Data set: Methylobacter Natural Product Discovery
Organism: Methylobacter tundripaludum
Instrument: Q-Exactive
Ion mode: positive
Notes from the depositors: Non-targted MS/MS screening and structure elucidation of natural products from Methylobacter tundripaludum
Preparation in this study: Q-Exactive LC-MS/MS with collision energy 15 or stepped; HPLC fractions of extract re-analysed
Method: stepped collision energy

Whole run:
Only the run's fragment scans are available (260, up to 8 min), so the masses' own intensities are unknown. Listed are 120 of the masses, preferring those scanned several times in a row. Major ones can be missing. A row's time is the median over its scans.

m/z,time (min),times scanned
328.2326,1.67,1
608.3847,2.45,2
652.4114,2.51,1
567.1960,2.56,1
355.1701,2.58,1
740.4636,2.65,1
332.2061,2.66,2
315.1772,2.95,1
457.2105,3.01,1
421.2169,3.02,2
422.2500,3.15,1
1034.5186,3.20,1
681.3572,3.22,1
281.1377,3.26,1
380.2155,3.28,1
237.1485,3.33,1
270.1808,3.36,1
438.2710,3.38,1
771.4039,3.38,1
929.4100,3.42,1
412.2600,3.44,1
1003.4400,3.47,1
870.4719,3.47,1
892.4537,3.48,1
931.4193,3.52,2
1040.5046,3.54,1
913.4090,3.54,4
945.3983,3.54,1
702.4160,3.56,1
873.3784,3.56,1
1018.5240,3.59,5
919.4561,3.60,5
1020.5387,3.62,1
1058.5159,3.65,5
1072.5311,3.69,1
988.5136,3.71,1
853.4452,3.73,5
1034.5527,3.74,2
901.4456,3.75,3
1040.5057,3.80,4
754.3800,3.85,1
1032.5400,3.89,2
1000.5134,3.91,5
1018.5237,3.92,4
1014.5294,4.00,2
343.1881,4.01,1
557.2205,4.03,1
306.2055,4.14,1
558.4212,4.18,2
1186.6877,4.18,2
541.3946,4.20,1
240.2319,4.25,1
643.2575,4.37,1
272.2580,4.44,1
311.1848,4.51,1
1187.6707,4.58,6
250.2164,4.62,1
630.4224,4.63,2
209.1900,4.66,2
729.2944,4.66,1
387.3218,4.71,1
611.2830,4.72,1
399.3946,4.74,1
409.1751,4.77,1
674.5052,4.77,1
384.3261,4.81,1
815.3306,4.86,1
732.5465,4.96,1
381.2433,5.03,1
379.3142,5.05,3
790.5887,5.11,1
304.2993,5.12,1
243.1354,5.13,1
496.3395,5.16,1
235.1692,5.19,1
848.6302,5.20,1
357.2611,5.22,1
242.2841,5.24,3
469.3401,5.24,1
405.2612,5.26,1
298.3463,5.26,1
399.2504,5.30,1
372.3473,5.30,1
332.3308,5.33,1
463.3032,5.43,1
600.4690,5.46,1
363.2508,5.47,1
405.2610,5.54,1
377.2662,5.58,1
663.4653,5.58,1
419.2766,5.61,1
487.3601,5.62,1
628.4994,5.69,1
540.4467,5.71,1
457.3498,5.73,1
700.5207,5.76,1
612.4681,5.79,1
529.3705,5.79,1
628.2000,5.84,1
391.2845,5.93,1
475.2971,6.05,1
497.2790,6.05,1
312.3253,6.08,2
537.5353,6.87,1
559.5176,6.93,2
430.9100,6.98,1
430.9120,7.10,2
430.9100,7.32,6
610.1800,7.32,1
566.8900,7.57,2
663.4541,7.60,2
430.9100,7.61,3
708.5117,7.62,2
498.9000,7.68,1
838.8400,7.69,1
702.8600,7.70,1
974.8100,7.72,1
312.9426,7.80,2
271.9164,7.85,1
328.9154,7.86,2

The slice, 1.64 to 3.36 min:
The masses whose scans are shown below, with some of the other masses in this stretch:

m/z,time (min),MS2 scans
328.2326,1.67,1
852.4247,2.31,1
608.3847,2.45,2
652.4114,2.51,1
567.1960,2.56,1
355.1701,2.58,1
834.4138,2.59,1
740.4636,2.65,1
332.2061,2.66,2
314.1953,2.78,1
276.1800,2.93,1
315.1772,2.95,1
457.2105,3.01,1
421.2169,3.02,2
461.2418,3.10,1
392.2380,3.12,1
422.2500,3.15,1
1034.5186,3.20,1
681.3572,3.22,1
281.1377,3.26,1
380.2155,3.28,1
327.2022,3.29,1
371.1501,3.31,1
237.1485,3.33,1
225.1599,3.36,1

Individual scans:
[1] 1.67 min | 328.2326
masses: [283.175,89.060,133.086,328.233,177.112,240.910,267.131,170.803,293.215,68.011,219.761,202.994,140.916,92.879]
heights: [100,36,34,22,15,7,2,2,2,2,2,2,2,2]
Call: [M+NH4]+ of C14H30O7; best candidate, uncertain: CCOCCOCCOCCOCCOCCOCCO. Class: Organooxygen compounds.
Assigned peaks:
- 89.060: C4H9O2+
- 133.086: C6H13O3+
- 177.112: C8H17O4+
- 283.175: C12H27O7+ (loss of C2H7N)
- 328.233: C14H34NO7+ (precursor)
Candidates for C14H30O7 [M+NH4]+, with the chance of each:
- CCOCCOCCOCCOCCOCCOCCO: 62%
- none of these: 38%

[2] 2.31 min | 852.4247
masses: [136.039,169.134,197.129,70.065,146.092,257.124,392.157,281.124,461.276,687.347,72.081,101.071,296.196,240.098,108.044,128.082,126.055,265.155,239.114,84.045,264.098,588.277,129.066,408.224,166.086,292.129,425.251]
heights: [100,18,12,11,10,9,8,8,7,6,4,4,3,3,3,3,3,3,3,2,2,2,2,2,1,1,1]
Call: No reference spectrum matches. No confident formula. Small ions: 169.134 C9H17N2O+, 146.092 C5H12N3O2+, 70.065 C4H8N+.

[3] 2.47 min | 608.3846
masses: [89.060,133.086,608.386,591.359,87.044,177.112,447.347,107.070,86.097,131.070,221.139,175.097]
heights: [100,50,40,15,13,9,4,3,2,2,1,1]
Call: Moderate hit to HO-PEG13-OH, OCCOCCOCCOCCOCCOCCOCCOCCOCCOCCOCCOCCOCCO; C26H54O14 as [M+NH4]+. The formula is firmer than the structure.
Assigned peaks:
- 87.044: C4H7O2+
- 89.060: C4H9O2+
- 133.086: C6H13O3+
- 177.112: C8H17O4+
- 221.139: C10H21O5+
- 608.386: C26H58NO14+ (precursor)

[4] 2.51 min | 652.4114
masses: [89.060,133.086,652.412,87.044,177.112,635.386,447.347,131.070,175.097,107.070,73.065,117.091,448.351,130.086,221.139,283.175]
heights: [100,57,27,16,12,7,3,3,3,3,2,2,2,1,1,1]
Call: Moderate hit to HO-PEG14-OH, OCCOCCOCCOCCOCCOCCOCCOCCOCCOCCOCCOCCOCCOCCO; C28H58O15 as [M+NH4]+. The formula is firmer than the structure.
Assigned peaks:
- 73.065: C4H9O+
- 87.044: C4H7O2+
- 89.060: C4H9O2+
- 117.091: C6H13O2+
- 131.070: C6H11O3+
- 133.086: C6H13O3+
- 175.097: C8H15O4+
- 177.112: C8H17O4+
- 221.139: C10H21O5+
- 635.386: C28H59O15+ (loss of NH3)
- 652.412: C28H62NO15+ (precursor)

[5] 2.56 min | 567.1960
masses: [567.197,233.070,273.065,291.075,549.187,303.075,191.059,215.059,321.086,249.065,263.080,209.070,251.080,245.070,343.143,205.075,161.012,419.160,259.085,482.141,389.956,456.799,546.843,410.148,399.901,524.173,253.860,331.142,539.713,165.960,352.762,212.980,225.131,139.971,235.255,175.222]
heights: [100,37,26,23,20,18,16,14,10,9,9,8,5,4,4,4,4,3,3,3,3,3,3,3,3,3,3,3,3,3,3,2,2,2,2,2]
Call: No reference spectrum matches. Tentative formulas, best first: C26H37ClNaO10+, score 0.41. Losses from the precursor: H2O to 549.187.

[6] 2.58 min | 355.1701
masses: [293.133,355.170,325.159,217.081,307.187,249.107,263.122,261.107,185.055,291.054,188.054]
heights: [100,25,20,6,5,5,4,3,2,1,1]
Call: Best ion formula, uncertain: C12H24N6NaO5+.
Assigned peaks:
- 217.081: C8H13N2O5+
- 249.107: C8H14N6NaO2+
- 293.133: C10H18N6NaO3+ (loss of C2H6O2)
- 325.159: C11H22N6NaO4+ (loss of CH2O)
- 355.170: C12H24N6NaO5+ (precursor)
Candidates for C12H24N6O5 [M+Na]+, with the chance of each:
- COCN(COC)c1nc(NCO)nc(N(COC)COC)n1: 20%
- COCNc1nc(N(CO)COC)nc(N(COC)COC)n1: 15%
- none of these: 65%

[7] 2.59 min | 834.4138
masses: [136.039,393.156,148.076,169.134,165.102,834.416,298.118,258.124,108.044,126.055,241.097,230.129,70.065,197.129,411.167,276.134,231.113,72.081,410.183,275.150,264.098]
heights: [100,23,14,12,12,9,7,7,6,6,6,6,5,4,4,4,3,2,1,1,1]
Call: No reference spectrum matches. No confident formula. Small ions: 169.134 C9H17N2O+, 165.102 C9H13N2O+, 126.055 C6H8NO2+, 108.044 C6H6NO+, 70.065 C4H8N+.

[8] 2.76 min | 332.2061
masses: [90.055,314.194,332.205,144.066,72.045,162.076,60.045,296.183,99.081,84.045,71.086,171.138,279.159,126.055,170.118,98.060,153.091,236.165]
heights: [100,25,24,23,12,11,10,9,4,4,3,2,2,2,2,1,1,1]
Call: The ion is C16H30NO6+.
Assigned peaks:
- 60.045: C2H6NO+
- 72.045: C3H6NO+
- 90.055: C3H8NO2+
- 99.081: C6H11O+
- 144.066: C6H10NO3+
- 162.076: C6H12NO4+
- 332.205: C16H30NO6+ (precursor)

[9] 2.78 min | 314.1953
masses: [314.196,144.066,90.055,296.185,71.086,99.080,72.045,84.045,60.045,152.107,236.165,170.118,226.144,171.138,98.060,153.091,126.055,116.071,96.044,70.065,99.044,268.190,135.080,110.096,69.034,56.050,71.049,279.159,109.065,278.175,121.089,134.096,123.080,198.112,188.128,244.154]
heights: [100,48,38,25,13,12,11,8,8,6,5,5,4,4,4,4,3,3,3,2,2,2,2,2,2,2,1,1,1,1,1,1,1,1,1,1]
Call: The ion is C16H28NO5+.
Assigned peaks:
- 60.045: C2H6NO+
- 70.065: C4H8N+
- 71.086: C5H11+
- 72.045: C3H6NO+
- 84.045: C4H6NO+
- 90.055: C3H8NO2+
- 96.044: C5H6NO+
- 98.060: C5H8NO+
- 99.044: C5H7O2+
- 99.080: C6H11O+
- 116.071: C5H10NO2+
- 126.055: C6H8NO2+
- 144.066: C6H10NO3+
- 152.107: C9H14NO+
- 153.091: C9H13O2+
- 170.118: C9H16NO2+
- 171.138: C10H19O2+
- 226.144: C12H20NO3+ (loss of C4H8O2)
- 236.165: C14H22NO2+ (loss of C2H6O3)
- 296.185: C16H26NO4+ (loss of H2O)
- 314.196: C16H28NO5+ (precursor)

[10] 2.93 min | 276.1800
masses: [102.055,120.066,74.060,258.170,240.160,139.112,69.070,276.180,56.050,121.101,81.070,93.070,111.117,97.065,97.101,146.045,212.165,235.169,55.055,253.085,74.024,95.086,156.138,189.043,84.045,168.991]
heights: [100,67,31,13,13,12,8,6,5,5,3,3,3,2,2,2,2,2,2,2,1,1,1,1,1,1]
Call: Ion C13H26NO5+, likely [M+H]+ of C13H25NO5; structure open. Class: Carboxylic acids and derivatives.
Assigned peaks:
- 56.050: C3H6N+
- 69.070: C5H9+
- 74.060: C3H8NO+
- 102.055: C4H8NO2+
- 120.066: C4H10NO3+
- 121.101: C9H13+
- 139.112: C9H15O+
- 240.160: C13H22NO3+ (loss of 2 H2O)
- 258.170: C13H24NO4+ (loss of H2O)
- 276.180: C13H26NO5+ (precursor)

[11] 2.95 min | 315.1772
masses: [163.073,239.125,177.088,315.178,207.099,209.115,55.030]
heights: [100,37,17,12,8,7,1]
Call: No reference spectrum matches. No confident formula.

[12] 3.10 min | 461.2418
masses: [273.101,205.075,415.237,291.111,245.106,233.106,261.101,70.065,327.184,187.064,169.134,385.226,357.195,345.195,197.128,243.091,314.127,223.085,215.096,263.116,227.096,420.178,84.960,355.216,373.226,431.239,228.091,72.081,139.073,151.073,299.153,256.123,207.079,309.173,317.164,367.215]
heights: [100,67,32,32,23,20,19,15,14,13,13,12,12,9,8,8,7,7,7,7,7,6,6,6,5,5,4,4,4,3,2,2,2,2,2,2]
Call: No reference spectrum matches. Tentative formulas, best first: C20H37N4O6S+, score 0.24. Losses from the precursor: CH2O2 to 415.237. Small ions: 169.134 C9H17N2O+, 70.065 C4H8N+. Possible markers: 70.065 (proline immonium).

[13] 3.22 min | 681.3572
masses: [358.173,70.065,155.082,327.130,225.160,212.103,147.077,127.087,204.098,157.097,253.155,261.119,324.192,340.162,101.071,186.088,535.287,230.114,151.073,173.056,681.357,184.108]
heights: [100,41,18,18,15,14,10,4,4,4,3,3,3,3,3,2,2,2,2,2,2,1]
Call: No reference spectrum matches. No confident formula. Small ions: 155.082 C7H11N2O2+, 147.077 C5H11N2O3+, 70.065 C4H8N+. Possible markers: 70.065 (proline immonium).

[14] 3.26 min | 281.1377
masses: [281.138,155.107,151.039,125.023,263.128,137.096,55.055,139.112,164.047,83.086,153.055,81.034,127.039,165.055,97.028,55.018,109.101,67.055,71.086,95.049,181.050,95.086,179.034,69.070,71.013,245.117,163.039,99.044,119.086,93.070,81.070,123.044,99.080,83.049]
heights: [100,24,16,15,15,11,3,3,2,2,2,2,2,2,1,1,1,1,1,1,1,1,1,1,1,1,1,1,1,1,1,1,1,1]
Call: The ion is C15H21O5+.
Assigned peaks:
- 55.018: C3H3O+
- 55.055: C4H7+
- 67.055: C5H7+
- 69.070: C5H9+
- 71.086: C5H11+
- 81.034: C5H5O+
- 83.086: C6H11+
- 95.049: C6H7O+
- 95.086: C7H11+
- 97.028: C5H5O2+
- 109.101: C8H13+
- 125.023: C6H5O3+
- 127.039: C6H7O3+
- 137.096: C9H13O+
- 139.112: C9H15O+
- 151.039: C8H7O3+
- 153.055: C8H9O3+
- 155.107: C9H15O2+
- 164.047: C9H8O3+•
- 165.055: C9H9O3+
- 179.034: C9H7O4+
- 181.050: C9H9O4+
- 263.128: C15H19O4+ (loss of H2O)
- 281.138: C15H21O5+ (precursor)

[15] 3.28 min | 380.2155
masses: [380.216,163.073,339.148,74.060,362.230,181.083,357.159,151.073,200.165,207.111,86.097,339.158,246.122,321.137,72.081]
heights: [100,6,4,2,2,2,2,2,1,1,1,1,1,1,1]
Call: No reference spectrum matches. No confident formula. Small ions: 86.097 C5H12N+, 74.060 C3H8NO+, 72.081 C4H10N+. Possible markers: 86.097 (leucine or isoleucine immonium).

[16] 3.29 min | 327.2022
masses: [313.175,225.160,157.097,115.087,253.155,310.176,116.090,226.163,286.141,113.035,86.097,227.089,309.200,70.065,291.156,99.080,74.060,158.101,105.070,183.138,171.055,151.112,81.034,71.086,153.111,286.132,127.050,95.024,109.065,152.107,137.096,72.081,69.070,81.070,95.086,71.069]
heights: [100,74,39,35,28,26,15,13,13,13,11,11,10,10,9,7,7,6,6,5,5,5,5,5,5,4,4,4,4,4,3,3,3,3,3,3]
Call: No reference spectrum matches. No confident formula. Losses from the precursor: NH3 to 310.176. Small ions: 157.097 C7H13N2O2+, 115.087 C5H11N2O+, 113.035 C4H5N2O2+, 105.070 C8H9+, 99.080 C6H11O+, 86.097 C5H12N+, 74.060 C3H8NO+, 70.065 C4H8N+.

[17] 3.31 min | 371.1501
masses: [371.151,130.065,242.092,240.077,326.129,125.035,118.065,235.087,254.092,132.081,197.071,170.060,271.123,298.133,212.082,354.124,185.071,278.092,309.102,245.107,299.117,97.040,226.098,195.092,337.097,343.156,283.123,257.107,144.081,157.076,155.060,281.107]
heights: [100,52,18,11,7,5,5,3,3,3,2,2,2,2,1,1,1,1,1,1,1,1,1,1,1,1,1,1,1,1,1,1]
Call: Ion C22H19N4O2+, likely [M+H]+ of C22H18N4O2; structure open. Class: Indoles and derivatives.
Assigned peaks:
- 118.065: C8H8N+
- 125.035: C5H5N2O2+
- 130.065: C9H8N+
- 132.081: C9H10N+
- 170.060: C11H8NO+
- 197.071: C12H9N2O+
- 235.087: C15H11N2O+
- 240.077: C13H10N3O2+
- 242.092: C13H12N3O2+
- 254.092: C14H12N3O2+
- 271.123: C19H15N2+
- 326.129: C21H16N3O+ (loss of CH3NO)
- 371.151: C22H19N4O2+ (precursor)
Candidates for C22H18N4O2 [M+H]+, with the chance of each:
- OC1=NC(Cc2c[nH]c3ccccc23)C(O)=NC1=Cc1c[nH]c2ccccc12 (in silico): 13%
- Scequinadoline J, CC=C1NC(=O)C(Cc2c[nH]c3ccccc23)n2c1nc1ccccc1c2=O: 3%
- O=C1NC(Cc2cc3ccccc3[nH]2)C(=O)NC1=Cc1c[nH]c2ccccc12 (in silico): 3%
- none of these: 81%

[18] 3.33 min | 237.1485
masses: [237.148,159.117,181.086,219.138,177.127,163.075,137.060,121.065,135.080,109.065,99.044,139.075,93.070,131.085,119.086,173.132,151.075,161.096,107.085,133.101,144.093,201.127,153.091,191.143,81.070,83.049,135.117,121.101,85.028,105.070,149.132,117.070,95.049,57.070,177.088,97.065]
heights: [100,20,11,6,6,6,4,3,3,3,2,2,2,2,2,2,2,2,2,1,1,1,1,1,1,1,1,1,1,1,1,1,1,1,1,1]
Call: The ion is C14H21O3+.
Assigned peaks:
- 81.070: C6H9+
- 83.049: C5H7O+
- 85.028: C4H5O2+
- 93.070: C7H9+
- 95.049: C6H7O+
- 99.044: C5H7O2+
- 105.070: C8H9+
- 107.085: C8H11+
- 109.065: C7H9O+
- 117.070: C9H9+
- 119.086: C9H11+
- 121.065: C8H9O+
- 121.101: C9H13+
- 131.085: C10H11+
- 133.101: C10H13+
- 135.080: C9H11O+
- 135.117: C10H15+
- 137.060: C8H9O2+
- 139.075: C8H11O2+ (loss of C6H10O)
- 149.132: C11H17+ (loss of C3H4O3)
- 151.075: C9H11O2+ (loss of C5H10O)
- 153.091: C9H13O2+ (loss of C5H8O)
- 159.117: C12H15+ (loss of C2H6O3)
- 161.096: C11H13O+ (loss of C3H8O2)
- 163.075: C10H11O2+ (loss of C4H10O)
- 173.132: C13H17+ (loss of CH2O2 + H2O)
- 177.127: C12H17O+ (loss of C2H4O2)
- 181.086: C10H13O3+ (loss of C4H8)
- 191.143: C13H19O+ (loss of CH2O2)
- 201.127: C14H17O+ (loss of 2 H2O)
- 219.138: C14H19O2+ (loss of H2O)
- 237.148: C14H21O3+ (precursor)

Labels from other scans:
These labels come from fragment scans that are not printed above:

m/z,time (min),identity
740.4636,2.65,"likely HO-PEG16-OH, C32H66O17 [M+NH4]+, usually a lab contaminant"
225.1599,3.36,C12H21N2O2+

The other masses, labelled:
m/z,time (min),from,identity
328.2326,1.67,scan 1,"tentatively CCOCCOCCOCCOCCOCCOCCO, C14H30O7 [M+NH4]+, usually a lab contaminant"
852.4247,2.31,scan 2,not assigned
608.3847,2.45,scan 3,"tentatively HO-PEG13-OH or an isomer, C26H54O14 [M+NH4]+, usually a lab contaminant"
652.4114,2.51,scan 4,"tentatively HO-PEG14-OH or an isomer, C28H58O15 [M+NH4]+, usually a lab contaminant"
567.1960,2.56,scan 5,not assigned
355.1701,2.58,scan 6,tentatively C12H24N6NaO5+
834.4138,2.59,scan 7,not assigned
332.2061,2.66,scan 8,C16H30NO6+
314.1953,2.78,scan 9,C16H28NO5+
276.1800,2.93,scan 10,probably C13H25NO5 [M+H]+
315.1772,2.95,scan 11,not assigned
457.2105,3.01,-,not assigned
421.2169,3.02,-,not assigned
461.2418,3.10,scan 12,not assigned
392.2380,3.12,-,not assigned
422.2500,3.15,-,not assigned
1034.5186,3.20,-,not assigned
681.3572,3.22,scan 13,not assigned
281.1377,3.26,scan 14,C15H21O5+
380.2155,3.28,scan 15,not assigned
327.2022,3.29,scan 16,not assigned
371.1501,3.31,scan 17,probably C22H18N4O2 [M+H]+
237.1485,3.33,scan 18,C14H21O3+